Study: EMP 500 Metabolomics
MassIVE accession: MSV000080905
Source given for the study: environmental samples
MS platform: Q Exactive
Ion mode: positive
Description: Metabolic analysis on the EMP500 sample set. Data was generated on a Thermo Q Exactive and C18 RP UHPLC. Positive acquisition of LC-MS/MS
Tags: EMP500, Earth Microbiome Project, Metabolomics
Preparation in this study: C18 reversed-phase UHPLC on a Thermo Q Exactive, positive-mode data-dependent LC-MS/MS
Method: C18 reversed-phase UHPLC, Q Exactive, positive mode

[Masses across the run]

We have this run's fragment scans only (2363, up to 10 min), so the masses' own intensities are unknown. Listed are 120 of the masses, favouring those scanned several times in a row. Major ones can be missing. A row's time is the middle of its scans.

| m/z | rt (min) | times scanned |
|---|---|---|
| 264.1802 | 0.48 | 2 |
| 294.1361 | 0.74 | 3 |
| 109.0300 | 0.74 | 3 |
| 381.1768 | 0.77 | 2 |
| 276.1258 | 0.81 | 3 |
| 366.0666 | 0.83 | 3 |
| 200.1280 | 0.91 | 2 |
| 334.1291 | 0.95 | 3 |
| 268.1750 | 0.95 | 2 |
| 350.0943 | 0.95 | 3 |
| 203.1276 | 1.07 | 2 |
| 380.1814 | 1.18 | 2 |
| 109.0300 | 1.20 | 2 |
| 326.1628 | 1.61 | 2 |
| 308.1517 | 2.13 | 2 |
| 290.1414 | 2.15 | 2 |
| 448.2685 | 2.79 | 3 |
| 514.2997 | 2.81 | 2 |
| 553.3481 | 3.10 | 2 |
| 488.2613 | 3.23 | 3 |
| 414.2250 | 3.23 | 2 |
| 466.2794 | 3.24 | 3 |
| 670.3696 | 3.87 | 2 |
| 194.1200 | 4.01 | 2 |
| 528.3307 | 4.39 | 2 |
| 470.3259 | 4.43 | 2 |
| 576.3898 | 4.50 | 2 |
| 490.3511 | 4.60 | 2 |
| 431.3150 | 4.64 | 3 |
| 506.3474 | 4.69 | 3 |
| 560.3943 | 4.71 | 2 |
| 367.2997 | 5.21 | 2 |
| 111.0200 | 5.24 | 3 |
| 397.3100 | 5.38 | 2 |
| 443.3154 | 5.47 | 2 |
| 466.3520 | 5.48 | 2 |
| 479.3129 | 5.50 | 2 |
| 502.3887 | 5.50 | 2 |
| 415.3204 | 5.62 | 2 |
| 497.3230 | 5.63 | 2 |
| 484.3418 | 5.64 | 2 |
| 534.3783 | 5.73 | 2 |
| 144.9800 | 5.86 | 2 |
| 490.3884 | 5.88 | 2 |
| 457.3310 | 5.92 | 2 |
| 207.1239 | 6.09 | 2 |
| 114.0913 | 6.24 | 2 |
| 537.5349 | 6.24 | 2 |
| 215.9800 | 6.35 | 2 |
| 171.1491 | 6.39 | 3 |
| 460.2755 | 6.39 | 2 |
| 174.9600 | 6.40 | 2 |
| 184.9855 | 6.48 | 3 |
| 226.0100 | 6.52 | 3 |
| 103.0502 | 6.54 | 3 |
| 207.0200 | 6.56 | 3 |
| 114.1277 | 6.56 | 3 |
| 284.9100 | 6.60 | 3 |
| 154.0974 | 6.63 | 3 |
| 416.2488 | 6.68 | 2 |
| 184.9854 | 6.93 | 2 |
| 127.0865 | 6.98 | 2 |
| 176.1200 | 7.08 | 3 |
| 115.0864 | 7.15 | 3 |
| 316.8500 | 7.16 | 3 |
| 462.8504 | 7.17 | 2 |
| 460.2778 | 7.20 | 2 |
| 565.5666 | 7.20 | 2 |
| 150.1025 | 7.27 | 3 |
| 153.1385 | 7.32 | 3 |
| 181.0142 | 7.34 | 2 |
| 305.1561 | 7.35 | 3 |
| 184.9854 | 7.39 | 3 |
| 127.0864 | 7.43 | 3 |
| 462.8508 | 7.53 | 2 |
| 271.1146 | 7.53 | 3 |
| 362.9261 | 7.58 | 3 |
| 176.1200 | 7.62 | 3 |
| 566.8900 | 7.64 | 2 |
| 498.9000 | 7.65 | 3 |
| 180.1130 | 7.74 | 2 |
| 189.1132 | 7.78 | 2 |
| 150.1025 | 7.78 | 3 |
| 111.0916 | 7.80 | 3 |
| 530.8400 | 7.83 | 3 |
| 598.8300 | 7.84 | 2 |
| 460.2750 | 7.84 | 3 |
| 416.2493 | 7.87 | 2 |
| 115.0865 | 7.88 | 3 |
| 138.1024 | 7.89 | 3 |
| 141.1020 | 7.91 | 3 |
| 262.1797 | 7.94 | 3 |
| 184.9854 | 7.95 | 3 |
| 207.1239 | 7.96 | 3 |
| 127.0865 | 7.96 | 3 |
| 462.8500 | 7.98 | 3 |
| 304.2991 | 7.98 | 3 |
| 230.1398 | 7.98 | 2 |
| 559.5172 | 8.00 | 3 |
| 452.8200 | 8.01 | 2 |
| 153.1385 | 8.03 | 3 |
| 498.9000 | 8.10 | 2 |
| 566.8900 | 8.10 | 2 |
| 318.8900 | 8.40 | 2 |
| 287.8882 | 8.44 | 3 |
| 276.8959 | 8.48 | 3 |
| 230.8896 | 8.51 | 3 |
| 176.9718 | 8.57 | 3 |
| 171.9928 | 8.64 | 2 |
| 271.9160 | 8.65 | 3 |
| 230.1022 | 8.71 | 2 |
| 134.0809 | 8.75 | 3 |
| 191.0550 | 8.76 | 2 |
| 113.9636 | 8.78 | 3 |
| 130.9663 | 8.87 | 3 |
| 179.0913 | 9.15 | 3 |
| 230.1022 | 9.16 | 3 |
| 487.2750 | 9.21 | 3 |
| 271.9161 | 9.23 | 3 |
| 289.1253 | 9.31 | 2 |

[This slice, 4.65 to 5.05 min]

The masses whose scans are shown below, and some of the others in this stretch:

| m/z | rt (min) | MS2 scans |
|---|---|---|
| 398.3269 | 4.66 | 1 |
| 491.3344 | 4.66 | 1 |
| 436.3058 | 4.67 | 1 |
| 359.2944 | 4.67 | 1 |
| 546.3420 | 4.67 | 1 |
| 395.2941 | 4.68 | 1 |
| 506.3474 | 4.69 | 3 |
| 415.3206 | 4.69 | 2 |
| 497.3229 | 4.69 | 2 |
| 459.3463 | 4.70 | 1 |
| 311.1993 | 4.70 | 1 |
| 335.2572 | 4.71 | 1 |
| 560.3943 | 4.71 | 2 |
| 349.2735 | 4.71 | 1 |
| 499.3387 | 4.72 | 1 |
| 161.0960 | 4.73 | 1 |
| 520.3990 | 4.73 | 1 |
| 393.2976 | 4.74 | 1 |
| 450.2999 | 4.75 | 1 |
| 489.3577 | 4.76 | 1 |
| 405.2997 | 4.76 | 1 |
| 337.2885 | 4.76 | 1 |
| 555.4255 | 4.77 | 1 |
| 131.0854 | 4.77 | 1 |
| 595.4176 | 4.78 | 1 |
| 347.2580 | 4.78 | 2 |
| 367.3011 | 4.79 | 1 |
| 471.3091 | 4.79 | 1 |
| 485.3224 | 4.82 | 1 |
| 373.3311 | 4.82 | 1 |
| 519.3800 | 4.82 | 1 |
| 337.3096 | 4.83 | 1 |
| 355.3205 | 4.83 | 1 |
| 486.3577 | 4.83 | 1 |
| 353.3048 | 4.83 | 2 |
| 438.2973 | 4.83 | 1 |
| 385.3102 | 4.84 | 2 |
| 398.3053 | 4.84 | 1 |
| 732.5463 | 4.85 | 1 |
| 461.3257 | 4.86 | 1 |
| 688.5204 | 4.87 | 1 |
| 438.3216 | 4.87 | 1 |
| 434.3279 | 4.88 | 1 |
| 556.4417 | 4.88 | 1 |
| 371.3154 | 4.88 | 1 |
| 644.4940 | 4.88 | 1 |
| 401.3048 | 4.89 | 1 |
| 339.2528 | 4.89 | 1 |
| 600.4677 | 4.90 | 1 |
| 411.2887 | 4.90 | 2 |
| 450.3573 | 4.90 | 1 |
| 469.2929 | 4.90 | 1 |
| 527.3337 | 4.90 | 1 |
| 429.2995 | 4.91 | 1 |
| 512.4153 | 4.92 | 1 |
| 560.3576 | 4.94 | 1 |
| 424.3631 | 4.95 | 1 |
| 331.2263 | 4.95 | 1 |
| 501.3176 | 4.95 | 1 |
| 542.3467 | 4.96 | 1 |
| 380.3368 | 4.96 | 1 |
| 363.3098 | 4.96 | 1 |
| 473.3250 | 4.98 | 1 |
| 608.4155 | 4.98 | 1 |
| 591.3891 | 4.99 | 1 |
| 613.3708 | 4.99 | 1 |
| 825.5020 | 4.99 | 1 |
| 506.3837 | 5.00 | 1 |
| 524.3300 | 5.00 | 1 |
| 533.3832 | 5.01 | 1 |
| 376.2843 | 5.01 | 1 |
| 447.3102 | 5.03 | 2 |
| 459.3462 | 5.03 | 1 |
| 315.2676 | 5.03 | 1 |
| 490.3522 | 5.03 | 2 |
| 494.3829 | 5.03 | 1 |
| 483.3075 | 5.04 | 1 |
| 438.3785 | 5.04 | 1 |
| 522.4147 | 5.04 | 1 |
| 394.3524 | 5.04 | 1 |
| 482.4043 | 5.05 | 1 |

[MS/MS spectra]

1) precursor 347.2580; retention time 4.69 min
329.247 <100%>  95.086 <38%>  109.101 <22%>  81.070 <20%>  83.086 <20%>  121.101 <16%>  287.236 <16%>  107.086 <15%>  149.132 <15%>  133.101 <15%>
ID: The ion is C22H35O3+. Confidence 1.00.
Assigned peaks: 329.247: C22H33O2+ (H2O lost) | 287.236: C20H31O+ (C2H4O2 lost) | 149.132: C11H17+ | 133.101: C10H13+ | 121.101: C9H13+ | 109.101: C8H13+ | 107.086: C8H11+ | 95.086: C7H11+ | 83.086: C6H11+ | 81.070: C6H9+

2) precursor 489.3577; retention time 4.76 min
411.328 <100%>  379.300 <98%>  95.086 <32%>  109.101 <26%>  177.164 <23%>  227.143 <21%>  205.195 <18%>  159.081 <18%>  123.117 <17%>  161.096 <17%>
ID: Ion C30H49O5+, likely [M+H]+ of C30H48O5; structure open. Confidence 0.71.
Assigned peaks: 379.300: C27H39O+ | 227.143: C16H19O+ | 205.195: C15H25+ | 177.164: C13H21+ | 161.096: C11H13O+ | 159.081: C11H11O+ | 123.117: C9H15+ | 109.101: C8H13+ | 95.086: C7H11+

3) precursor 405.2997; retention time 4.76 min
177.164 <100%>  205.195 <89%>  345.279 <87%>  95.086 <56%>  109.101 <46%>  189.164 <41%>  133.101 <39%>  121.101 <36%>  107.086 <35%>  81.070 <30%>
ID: The ion is C25H41O4+. Confidence 1.00.
Assigned peaks: 345.279: C23H37O2+ (C2H4O2 lost) | 205.195: C15H25+ | 189.164: C14H21+ | 177.164: C13H21+ | 133.101: C10H13+ | 121.101: C9H13+ | 109.101: C8H13+ | 107.086: C8H11+ | 95.086: C7H11+ | 81.070: C6H9+

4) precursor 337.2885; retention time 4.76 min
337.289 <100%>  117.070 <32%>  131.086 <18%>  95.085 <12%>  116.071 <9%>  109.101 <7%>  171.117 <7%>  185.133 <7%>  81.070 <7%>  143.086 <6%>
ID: Best ion formula, uncertain: C25H37+. Confidence 0.65.
Assigned peaks: 337.289: C25H37+ precursor | 185.133: C14H17+ | 171.117: C13H15+ | 143.086: C11H11+ | 131.086: C10H11+ | 117.070: C9H9+ | 109.101: C8H13+ | 95.085: C7H11+ | 81.070: C6H9+

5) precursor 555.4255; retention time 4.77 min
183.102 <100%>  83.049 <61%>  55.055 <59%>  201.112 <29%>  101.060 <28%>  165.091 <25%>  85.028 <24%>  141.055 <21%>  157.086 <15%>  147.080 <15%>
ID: Tentative formulas, best first: C32H59O7+ 0.84. Top candidate: [M+H]+ of C32H58O7. If C32H59O7+: peaks explained: 201.112 C10H17O4+, 183.102 C10H15O3+, 165.091 C10H13O2+, 157.086 C8H13O3+, 147.080 C10H11O+, 141.055 C7H9O3+, 101.060 C5H9O2+, 85.028 C4H5O2+, 83.049 C5H7O+, 55.055 C4H7+. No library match.

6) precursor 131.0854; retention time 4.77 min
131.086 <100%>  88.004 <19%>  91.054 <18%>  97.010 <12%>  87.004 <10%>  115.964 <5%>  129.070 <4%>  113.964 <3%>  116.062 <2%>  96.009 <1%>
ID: Best ion formula, uncertain: C10H11+.

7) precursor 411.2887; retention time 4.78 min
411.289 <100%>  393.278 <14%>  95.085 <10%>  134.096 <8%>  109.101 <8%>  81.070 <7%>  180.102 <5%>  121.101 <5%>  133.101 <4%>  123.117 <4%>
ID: The ion is C27H39O3+. Confidence 1.00.
Assigned peaks: 411.289: C27H39O3+ precursor | 393.278: C27H37O2+ (H2O lost) | 133.101: C10H13+ | 123.117: C9H15+ | 121.101: C9H13+ | 109.101: C8H13+ | 95.085: C7H11+ | 81.070: C6H9+

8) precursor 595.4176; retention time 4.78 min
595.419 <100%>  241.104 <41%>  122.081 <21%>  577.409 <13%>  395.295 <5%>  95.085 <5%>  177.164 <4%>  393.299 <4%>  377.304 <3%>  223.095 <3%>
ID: Ion C32H60NaO8+, likely [M+Na]+ of C32H60O8; structure open. Confidence 0.77.
Assigned peaks: 595.419: C32H60NaO8+ precursor | 577.409: C32H58NaO7+ (H2O lost) | 241.104: C10H18NaO5+ | 223.095: C10H16NaO4+ | 177.164: C13H21+ | 95.085: C7H11+

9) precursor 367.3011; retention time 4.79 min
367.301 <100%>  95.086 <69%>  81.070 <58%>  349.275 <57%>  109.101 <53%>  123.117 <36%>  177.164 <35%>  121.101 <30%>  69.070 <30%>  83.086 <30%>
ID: Best ion formula, uncertain: C26H39O+. Another ion of the same compound would help confirm this. Confidence 0.67.
Assigned peaks: 367.301: C26H39O+ precursor | 177.164: C13H21+ | 123.117: C9H15+ | 121.101: C9H13+ | 109.101: C8H13+ | 95.086: C7H11+ | 83.086: C6H11+ | 81.070: C6H9+ | 69.070: C5H9+

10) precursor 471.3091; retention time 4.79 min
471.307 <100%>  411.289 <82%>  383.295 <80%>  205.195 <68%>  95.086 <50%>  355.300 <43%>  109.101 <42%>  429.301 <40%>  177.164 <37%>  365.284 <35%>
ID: Mass differences fit C2H4O2 to 411.289. By mass alone: 109.101 C8H13+, 95.086 C7H11+. No formula scored well. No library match.

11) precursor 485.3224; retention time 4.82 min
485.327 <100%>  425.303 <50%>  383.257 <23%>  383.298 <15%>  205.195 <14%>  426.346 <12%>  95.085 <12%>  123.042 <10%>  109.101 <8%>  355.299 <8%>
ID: Mass differences fit C2H4O2 to 425.303. By mass alone: 109.101 C8H13+, 95.085 C7H11+. No formula scored well. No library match.

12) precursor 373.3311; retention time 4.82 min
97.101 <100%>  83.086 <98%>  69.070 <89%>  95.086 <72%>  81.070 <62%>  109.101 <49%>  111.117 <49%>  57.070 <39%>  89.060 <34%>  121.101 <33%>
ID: Tentatively 11,14-dihydroxydocosanoic acid, CCCCCCCCC(O)CCC(O)CCCCCCCCCC(=O)O or a related isomer (C22H44O4, [M+H]+). Confidence 0.51.
Assigned peaks: 121.101: C9H13+ | 111.117: C8H15+ | 109.101: C8H13+ | 97.101: C7H13+ | 95.086: C7H11+ | 83.086: C6H11+ | 81.070: C6H9+ | 69.070: C5H9+ | 57.070: C4H9+

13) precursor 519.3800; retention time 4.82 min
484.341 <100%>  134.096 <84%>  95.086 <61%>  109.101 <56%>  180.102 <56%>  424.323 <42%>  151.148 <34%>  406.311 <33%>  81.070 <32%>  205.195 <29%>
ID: By mass alone: 151.148 C11H19+, 134.096 C9H12N+, 109.101 C8H13+, 95.086 C7H11+, 81.070 C6H9+. Tentative formulas, best first: C30H51N2O5+ 0.40. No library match.

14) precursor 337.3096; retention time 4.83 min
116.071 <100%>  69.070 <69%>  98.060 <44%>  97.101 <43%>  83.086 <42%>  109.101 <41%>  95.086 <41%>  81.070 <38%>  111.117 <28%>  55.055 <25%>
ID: Comes out with scan 12, and together they fit one molecule, C22H44O4, as [M+H]+ there and [M+H-2H2O]+ here. So this ion is probably C22H41O2+.
Assigned peaks: 111.117: C8H15+ | 109.101: C8H13+ | 97.101: C7H13+ | 95.086: C7H11+ | 83.086: C6H11+ | 81.070: C6H9+ | 69.070: C5H9+ | 55.055: C4H7+

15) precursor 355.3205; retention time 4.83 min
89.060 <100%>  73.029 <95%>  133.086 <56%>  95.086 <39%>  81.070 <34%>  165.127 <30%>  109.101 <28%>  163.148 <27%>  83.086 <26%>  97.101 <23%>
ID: Elutes with scan 12, and the two masses fit one molecule, C22H44O4, as [M+H]+ there and [M+H-H2O]+ here. That would make the ion C22H43O3+.
Assigned peaks: 165.127: C11H17O+ | 163.148: C12H19+ | 109.101: C8H13+ | 97.101: C7H13+ | 95.086: C7H11+ | 83.086: C6H11+ | 81.070: C6H9+ | 73.029: C3H5O2+

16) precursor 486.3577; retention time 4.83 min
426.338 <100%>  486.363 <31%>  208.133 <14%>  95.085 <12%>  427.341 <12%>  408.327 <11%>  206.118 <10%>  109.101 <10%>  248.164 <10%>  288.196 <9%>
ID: Ion C30H48NO4+, likely [M+H]+ of C30H47NO4; structure open. Confidence 0.92.
Assigned peaks: 486.363: C30H48NO4+ precursor | 426.338: C28H44NO2+ (C2H4O2 lost) | 408.327: C28H42NO+ (C2H6O3 lost) | 288.196: C18H26NO2+ | 248.164: C15H22NO2+ | 208.133: C12H18NO2+ | 206.118: C12H16NO2+ | 109.101: C8H13+ | 95.085: C7H11+

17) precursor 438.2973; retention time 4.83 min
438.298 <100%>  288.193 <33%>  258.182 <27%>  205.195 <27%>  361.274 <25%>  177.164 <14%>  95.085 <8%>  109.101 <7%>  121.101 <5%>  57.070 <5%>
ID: Best ion formula, uncertain: C21H45NO6P+. The call may need more than this one scan. Confidence 0.62.
Assigned peaks: 438.298: C21H45NO6P+ precursor | 205.195: C15H25+ | 177.164: C13H21+ | 121.101: C9H13+ | 109.101: C8H13+ | 95.085: C7H11+ | 57.070: C4H9+

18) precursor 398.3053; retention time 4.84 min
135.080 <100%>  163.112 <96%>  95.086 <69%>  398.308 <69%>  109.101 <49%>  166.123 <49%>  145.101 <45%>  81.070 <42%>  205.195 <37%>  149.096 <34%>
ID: By mass alone: 166.123 C10H16NO+, 163.112 C11H15O+, 149.096 C10H13O+, 145.101 C11H13+, 135.080 C9H11O+, 109.101 C8H13+, 95.086 C7H11+, 81.070 C6H9+. No formula scored well. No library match. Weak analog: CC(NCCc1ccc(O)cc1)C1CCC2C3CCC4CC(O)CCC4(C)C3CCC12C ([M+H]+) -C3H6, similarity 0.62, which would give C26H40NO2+.

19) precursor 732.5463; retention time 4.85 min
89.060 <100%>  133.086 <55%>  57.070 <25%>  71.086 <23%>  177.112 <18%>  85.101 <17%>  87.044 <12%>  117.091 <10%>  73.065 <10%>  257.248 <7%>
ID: Ion C36H78NO13+, likely [M+NH4]+ of C36H74O13; structure open. Confidence 0.91. Likely class: Organooxygen compounds.
Ranked candidates for C36H74O13 [M+NH4]+: 0.46 CCCCCCCCCCCCOCCOCCOCCOCCOCCOCCOCCOCCOCCOCCOCCOCCO | 0.54 something else
Assigned peaks: 257.248: C16H33O2+ | 177.112: C8H17O4+ | 133.086: C6H13O3+ | 117.091: C6H13O2+ | 89.060: C4H9O2+ | 87.044: C4H7O2+ | 85.101: C6H13+ | 73.065: C4H9O+ | 71.086: C5H11+ | 57.070: C4H9+

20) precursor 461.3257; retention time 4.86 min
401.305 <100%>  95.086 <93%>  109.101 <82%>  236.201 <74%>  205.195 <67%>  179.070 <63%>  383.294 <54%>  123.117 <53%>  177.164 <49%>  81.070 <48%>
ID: The ion is C28H45O5+. Confidence 1.00.
Assigned peaks: 401.305: C26H41O3+ (C2H4O2 lost) | 383.294: C26H39O2+ (C2H6O3 lost) | 205.195: C15H25+ | 179.070: C10H11O3+ | 177.164: C13H21+ | 123.117: C9H15+ | 109.101: C8H13+ | 95.086: C7H11+ | 81.070: C6H9+

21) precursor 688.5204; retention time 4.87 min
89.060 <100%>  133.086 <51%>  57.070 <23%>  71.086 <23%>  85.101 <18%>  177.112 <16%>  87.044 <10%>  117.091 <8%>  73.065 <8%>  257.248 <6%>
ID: Tentatively CCCCCCCCCCCCOCCOCCOCCOCCOCCOCCOCCOCCOCCOCCOCCO or a related isomer (C34H70O12, [M+NH4]+). Confidence 0.57. Likely class: Organooxygen compounds.
Assigned peaks: 257.248: C16H33O2+ | 177.112: C8H17O4+ | 133.086: C6H13O3+ | 117.091: C6H13O2+ | 89.060: C4H9O2+ | 87.044: C4H7O2+ | 85.101: C6H13+ | 73.065: C4H9O+ | 71.086: C5H11+ | 57.070: C4H9+

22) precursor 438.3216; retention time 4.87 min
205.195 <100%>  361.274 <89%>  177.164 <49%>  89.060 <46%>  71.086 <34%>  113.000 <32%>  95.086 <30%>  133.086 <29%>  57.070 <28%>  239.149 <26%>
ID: Best ion formula, uncertain: C25H44NO5+. Confidence 0.60.
Assigned peaks: 361.274: C23H37O3+ (C2H7NO2 lost) | 205.195: C15H25+ | 177.164: C13H21+ | 95.086: C7H11+ | 71.086: C5H11+ | 57.070: C4H9+

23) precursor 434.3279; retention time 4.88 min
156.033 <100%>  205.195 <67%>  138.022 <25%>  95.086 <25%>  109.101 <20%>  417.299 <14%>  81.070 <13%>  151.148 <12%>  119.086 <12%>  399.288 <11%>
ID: Ion C26H44NO4+, likely [M+NH4]+ of C26H40O4; structure open. Confidence 0.98.
Assigned peaks: 417.299: C26H41O4+ (NH3 lost) | 399.288: C26H39O3+ (H2O + NH3 lost) | 205.195: C15H25+ | 151.148: C11H19+ | 119.086: C9H11+ | 109.101: C8H13+ | 95.086: C7H11+ | 81.070: C6H9+

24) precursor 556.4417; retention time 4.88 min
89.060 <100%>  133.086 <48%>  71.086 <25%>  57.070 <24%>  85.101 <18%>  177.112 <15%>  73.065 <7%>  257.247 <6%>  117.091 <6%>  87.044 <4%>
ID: Likely Octaethylene glycol monododecyl ether, CCCCCCCCCCCCOCCOCCOCCOCCOCCOCCOCCOCCO or a close isomer (C28H58O9, [M+NH4]+). Confidence 0.74.
Assigned peaks: 257.247: C16H33O2+ | 177.112: C8H17O4+ | 133.086: C6H13O3+ | 117.091: C6H13O2+ | 89.060: C4H9O2+ | 87.044: C4H7O2+ | 85.101: C6H13+ | 73.065: C4H9O+ | 71.086: C5H11+ | 57.070: C4H9+

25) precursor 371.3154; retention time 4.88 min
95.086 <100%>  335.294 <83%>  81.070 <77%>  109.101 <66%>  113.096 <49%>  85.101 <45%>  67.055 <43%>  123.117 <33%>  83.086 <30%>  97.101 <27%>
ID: Tentatively Docosanedioate, O=C(O)CCCCCCCCCCCCCCCCCCCCC(=O)O or a related isomer (C22H42O4, [M+H]+). Confidence 0.67.
Assigned peaks: 335.294: C22H39O2+ (2 H2O lost) | 123.117: C9H15+ | 113.096: C7H13O+ | 109.101: C8H13+ | 97.101: C7H13+ | 95.086: C7H11+ | 85.101: C6H13+ | 83.086: C6H11+ | 81.070: C6H9+ | 67.055: C5H7+

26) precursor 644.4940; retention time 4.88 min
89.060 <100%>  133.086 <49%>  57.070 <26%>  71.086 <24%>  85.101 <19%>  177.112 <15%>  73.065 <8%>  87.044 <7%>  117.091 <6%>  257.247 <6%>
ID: Tentatively CCCCCCCCCCCCOCCOCCOCCOCCOCCOCCOCCOCCOCCOCCO or a related isomer (C32H66O11, [M+NH4]+). Confidence 0.54.
Assigned peaks: 257.247: C16H33O2+ | 177.112: C8H17O4+ | 133.086: C6H13O3+ | 117.091: C6H13O2+ | 89.060: C4H9O2+ | 87.044: C4H7O2+ | 85.101: C6H13+ | 73.065: C4H9O+ | 71.086: C5H11+ | 57.070: C4H9+

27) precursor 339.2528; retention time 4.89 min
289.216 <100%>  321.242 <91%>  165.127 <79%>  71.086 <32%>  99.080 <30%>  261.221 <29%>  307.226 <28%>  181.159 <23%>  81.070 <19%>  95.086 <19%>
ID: Ion C20H35O4+, likely [M+H]+ of C20H34O4; structure open. Confidence 0.98.
Assigned peaks: 321.242: C20H33O3+ (H2O lost) | 307.226: C19H31O3+ (CH4O lost) | 289.216: C19H29O2+ | 261.221: C18H29O+ (C2H6O3 lost) | 181.159: C12H21O+ | 165.127: C11H17O+ | 99.080: C6H11O+ | 95.086: C7H11+ | 81.070: C6H9+ | 71.086: C5H11+

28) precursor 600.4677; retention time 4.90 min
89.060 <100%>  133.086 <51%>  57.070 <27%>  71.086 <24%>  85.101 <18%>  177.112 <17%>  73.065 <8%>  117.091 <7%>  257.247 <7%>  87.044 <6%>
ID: [M+NH4]+, C30H62O10, CCCCCCCCCCCCOCCOCCOCCOCCOCCOCCOCCOCCOCCO, Polidocanol [level 2] The spectrum does not place double bonds or branches.
Assigned peaks: 257.247: C16H33O2+ | 177.112: C8H17O4+ | 133.086: C6H13O3+ | 117.091: C6H13O2+ | 89.060: C4H9O2+ | 87.044: C4H7O2+ | 85.101: C6H13+ | 73.065: C4H9O+ | 71.086: C5H11+ | 57.070: C4H9+

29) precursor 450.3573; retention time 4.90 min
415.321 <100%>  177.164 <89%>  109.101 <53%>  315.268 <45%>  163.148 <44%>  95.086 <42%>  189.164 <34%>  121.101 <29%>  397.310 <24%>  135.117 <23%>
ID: Ion C27H48NO4+, likely [M+NH4]+ of C27H44O4; structure open. Confidence 0.99.
Assigned peaks: 415.321: C27H43O3+ (H2O + NH3 lost) | 397.310: C27H41O2+ (2 H2O + NH3 lost) | 315.268: C22H35O+ | 189.164: C14H21+ | 177.164: C13H21+ | 163.148: C12H19+ | 135.117: C10H15+ | 121.101: C9H13+ | 109.101: C8H13+ | 95.086: C7H11+

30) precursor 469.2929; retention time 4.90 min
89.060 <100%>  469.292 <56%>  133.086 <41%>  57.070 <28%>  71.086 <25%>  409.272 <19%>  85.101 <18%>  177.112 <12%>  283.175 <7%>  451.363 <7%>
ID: A weak lead: LPG O-16:1, C22H45O8P, [M+H]+. This scan alone may not settle the call. Confidence 0.55.
Assigned peaks: 469.292: C22H46O8P+ precursor | 409.272: C20H42O6P+ (C2H4O2 lost) | 177.112: C8H17O4+ | 133.086: C6H13O3+ | 89.060: C4H9O2+ | 85.101: C6H13+ | 71.086: C5H11+ | 57.070: C4H9+

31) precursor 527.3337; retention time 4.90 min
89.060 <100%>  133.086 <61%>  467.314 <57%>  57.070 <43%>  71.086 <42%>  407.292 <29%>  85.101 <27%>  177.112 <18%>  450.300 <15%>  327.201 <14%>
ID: Best ion formula, uncertain: C30H48NaO6+. Another ion of the same compound would help confirm this. Confidence 0.52.
Assigned peaks: 467.314: C28H44NaO4+ (C2H4O2 lost) | 407.292: C26H40NaO2+ | 85.101: C6H13+ | 71.086: C5H11+ | 57.070: C4H9+

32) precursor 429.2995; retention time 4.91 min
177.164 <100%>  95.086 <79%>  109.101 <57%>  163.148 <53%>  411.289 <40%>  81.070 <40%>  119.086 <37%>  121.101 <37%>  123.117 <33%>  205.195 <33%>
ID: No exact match. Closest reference: Bufalin, CC12CCC(O)CC1CCC1C2CCC2(C)C(c3ccc(=O)oc3)CCC12O ([M+H]+ 387.2530), shifted by +42.0470 (+C3H6). (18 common, 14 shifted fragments) Likely C27H40O4, observed as [M+H]+. The scaffold is a hypothesis.
Assigned peaks: 411.289: C27H39O3+ (H2O lost) | 177.164: C13H21+ | 163.148: C12H19+ | 123.117: C9H15+ | 121.101: C9H13+ | 119.086: C9H11+ | 109.101: C8H13+ | 95.086: C7H11+ | 81.070: C6H9+

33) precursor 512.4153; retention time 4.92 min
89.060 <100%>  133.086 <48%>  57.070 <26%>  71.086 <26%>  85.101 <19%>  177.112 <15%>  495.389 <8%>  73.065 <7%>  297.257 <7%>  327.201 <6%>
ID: Tentatively Dodecylheptaglycol, CCCCCCCCCCCCOCCOCCOCCOCCOCCOCCOCCO or a related isomer (C26H54O8, [M+NH4]+). Confidence 0.52.
Assigned peaks: 495.389: C26H55O8+ (NH3 lost) | 327.201: C14H31O8+ | 177.112: C8H17O4+ | 133.086: C6H13O3+ | 89.060: C4H9O2+ | 85.101: C6H13+ | 73.065: C4H9O+ | 71.086: C5H11+ | 57.070: C4H9+

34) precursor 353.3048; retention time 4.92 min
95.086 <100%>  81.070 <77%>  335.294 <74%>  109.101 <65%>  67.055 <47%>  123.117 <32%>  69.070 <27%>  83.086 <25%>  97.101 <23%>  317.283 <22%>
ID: Appears at about the same time as scan 25, and together they fit one molecule, C22H42O4, as [M+H]+ there and [M+H-H2O]+ here. So this ion is probably C22H41O3+.
Assigned peaks: 335.294: C22H39O2+ (H2O lost) | 317.283: C22H37O+ (2 H2O lost) | 123.117: C9H15+ | 109.101: C8H13+ | 97.101: C7H13+ | 95.086: C7H11+ | 83.086: C6H11+ | 81.070: C6H9+ | 69.070: C5H9+ | 67.055: C5H7+

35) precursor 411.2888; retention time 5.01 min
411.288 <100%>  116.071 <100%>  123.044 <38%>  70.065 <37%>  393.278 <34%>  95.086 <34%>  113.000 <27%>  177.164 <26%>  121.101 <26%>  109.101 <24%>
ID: Elutes with scan 32, and the two masses fit one molecule, C27H40O4, as [M+H]+ there and [M+H-H2O]+ here. Without that clue: Mass differences fit H2O to 393.278. Tentative formulas, best first: C19H43N2O5S+ 0.77. Top candidate: [M+H]+ of C19H42N2O5S. If C19H43N2O5S+: fragment formulas: 393.278 C19H41N2O4S+, 177.164 C13H21+, 123.044 C7H7O2+, 121.101 C9H13+, 116.071 C5H10NO2+, 109.101 C8H13+, 95.086 C7H11+, 70.065 C4H8N+. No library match.

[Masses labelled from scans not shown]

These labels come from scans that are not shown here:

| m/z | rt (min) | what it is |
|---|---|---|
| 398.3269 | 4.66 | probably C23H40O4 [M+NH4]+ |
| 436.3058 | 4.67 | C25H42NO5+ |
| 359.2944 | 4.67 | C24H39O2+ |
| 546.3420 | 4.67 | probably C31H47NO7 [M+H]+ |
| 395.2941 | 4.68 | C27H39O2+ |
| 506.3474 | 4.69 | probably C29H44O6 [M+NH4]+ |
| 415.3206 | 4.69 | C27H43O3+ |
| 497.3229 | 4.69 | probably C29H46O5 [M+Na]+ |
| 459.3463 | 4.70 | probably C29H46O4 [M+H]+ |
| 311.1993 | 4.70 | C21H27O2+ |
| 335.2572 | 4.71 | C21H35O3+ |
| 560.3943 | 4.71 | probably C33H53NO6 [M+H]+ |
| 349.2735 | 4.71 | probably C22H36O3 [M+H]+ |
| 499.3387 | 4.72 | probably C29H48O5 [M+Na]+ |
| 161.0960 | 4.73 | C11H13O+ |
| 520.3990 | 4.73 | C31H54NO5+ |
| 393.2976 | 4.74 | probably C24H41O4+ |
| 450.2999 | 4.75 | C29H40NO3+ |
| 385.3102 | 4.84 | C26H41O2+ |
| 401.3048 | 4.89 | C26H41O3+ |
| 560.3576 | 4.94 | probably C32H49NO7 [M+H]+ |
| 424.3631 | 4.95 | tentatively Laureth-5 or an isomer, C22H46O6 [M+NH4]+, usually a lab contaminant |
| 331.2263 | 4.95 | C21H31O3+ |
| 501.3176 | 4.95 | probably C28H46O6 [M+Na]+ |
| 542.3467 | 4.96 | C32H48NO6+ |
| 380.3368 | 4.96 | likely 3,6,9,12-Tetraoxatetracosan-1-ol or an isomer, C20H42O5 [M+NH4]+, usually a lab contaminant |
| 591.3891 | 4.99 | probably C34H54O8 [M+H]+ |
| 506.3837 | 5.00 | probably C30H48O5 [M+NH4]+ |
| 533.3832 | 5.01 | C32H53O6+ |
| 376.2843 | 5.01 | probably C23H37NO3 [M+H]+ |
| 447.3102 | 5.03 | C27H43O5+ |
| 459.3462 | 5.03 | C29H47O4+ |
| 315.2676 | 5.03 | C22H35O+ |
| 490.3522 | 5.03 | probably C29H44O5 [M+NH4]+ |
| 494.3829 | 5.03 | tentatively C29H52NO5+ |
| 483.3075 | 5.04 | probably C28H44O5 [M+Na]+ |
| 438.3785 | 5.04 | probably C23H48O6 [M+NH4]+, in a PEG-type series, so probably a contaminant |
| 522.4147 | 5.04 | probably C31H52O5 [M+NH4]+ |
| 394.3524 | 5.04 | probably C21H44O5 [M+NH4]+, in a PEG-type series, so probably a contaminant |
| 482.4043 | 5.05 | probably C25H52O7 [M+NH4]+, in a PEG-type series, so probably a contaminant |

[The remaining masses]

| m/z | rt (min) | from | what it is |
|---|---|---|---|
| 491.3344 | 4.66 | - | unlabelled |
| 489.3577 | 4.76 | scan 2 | probably C30H48O5 [M+H]+ |
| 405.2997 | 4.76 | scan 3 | C25H41O4+ |
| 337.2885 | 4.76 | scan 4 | tentatively C25H37+ |
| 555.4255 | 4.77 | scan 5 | unlabelled |
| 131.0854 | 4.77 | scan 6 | tentatively C10H11+ |
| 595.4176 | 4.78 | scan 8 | probably C32H60O8 [M+Na]+ |
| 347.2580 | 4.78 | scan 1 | C22H35O3+ |
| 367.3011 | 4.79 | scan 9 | tentatively C26H39O+ |
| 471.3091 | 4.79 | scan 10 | unlabelled |
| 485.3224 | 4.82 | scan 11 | unlabelled |
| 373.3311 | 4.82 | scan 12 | tentatively 11,14-dihydroxydocosanoic acid or an isomer, C22H44O4 [M+H]+ |
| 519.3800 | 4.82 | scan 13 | unlabelled |
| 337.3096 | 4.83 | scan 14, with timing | probably [M+H-2H2O]+ of the molecule that gives 373.3311 (tentatively 11,14-dihydroxydocosanoic acid or an isomer) |
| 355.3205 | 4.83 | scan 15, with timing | probably [M+H-H2O]+ of the molecule that gives 373.3311 (tentatively 11,14-dihydroxydocosanoic acid or an isomer) |
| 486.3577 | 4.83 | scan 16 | probably C30H47NO4 [M+H]+ |
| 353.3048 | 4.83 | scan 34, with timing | probably [M+H-H2O]+ of the molecule that gives 371.3154 (tentatively Docosanedioate or an isomer) |
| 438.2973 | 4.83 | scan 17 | tentatively C21H45NO6P+ |
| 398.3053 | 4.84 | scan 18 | unlabelled |
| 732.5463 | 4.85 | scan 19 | probably C36H74O13 [M+NH4]+, in a PEG-type series, so probably a contaminant |
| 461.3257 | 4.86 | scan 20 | C28H45O5+ |
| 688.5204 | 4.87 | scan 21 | tentatively CCCCCCCCCCCCOCCOCCOCCOCCOCCOCCOCCOCCOCCOCCOCCO or an isomer, C34H70O12 [M+NH4]+, usually a lab contaminant |
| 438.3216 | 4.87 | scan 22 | tentatively C25H44NO5+ |
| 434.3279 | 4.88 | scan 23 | probably C26H40O4 [M+NH4]+ |
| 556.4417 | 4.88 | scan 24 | likely Octaethylene glycol monododecyl ether or an isomer, C28H58O9 [M+NH4]+, usually a lab contaminant |
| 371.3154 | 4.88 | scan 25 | tentatively Docosanedioate or an isomer, C22H42O4 [M+H]+ |
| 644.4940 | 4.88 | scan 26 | tentatively CCCCCCCCCCCCOCCOCCOCCOCCOCCOCCOCCOCCOCCOCCO or an isomer, C32H66O11 [M+NH4]+, usually a lab contaminant |
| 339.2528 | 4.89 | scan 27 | probably C20H34O4 [M+H]+ |
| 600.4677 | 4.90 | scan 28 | putatively Polidocanol or an isomer, C30H62O10 [M+NH4]+, usually a lab contaminant |
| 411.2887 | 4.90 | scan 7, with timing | probably [M+H-H2O]+ of the molecule that gives 429.2995 (C27H40O4) |
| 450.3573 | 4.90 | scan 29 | probably C27H44O4 [M+NH4]+ |
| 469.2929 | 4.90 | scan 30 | tentatively LPG O-16:1, C22H45O8P [M+H]+ |
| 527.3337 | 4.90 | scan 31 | tentatively C30H48NaO6+ |
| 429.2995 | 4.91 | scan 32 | probably C27H40O4 [M+H]+ |
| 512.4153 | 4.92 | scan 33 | tentatively Dodecylheptaglycol or an isomer, C26H54O8 [M+NH4]+, usually a lab contaminant |
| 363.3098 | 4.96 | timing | probably [M+H]+ of the molecule that gives 380.3368 (likely 3,6,9,12-Tetraoxatetracosan-1-ol or an isomer), usually a lab contaminant |
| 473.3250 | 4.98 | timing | probably [M+H]+ of the molecule that gives 490.3522 (C29H44O5) |
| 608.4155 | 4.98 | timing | probably [M+NH4]+ of the molecule that gives 591.3891 (C34H54O8) |
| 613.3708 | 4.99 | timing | probably [M+Na]+ of the molecule that gives 591.3891 (C34H54O8) |
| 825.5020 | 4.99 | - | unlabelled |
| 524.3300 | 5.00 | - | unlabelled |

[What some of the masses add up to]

- At 4.82 min, 3 masses probably come from one molecule, tentatively 11,14-dihydroxydocosanoic acid or an isomer (C22H44O4): 373.3311 [M+H]+, 355.3205 [M+H-H2O]+ and 337.3096 [M+H-2H2O]+.
- At 4.88 min, 2 masses probably come from one molecule, tentatively Docosanedioate or an isomer (C22H42O4): 371.3154 [M+H]+ and 353.3048 [M+H-H2O]+.
- At 4.91 min, 2 masses probably come from one molecule, C27H40O4: 429.2995 [M+H]+ and 411.2887 [M+H-H2O]+.
- At 4.96 min, 2 masses probably come from one molecule, likely 3,6,9,12-Tetraoxatetracosan-1-ol or an isomer (C20H42O5), usually a lab contaminant: 380.3368 [M+NH4]+ and 363.3098 [M+H]+.
- At 4.99 min, 3 masses probably come from one molecule, C34H54O8: 591.3891 [M+H]+, 613.3708 [M+Na]+ and 608.4155 [M+NH4]+.
- At 5.03 min, 2 masses probably come from one molecule, C29H44O5: 490.3522 [M+NH4]+ and 473.3250 [M+H]+.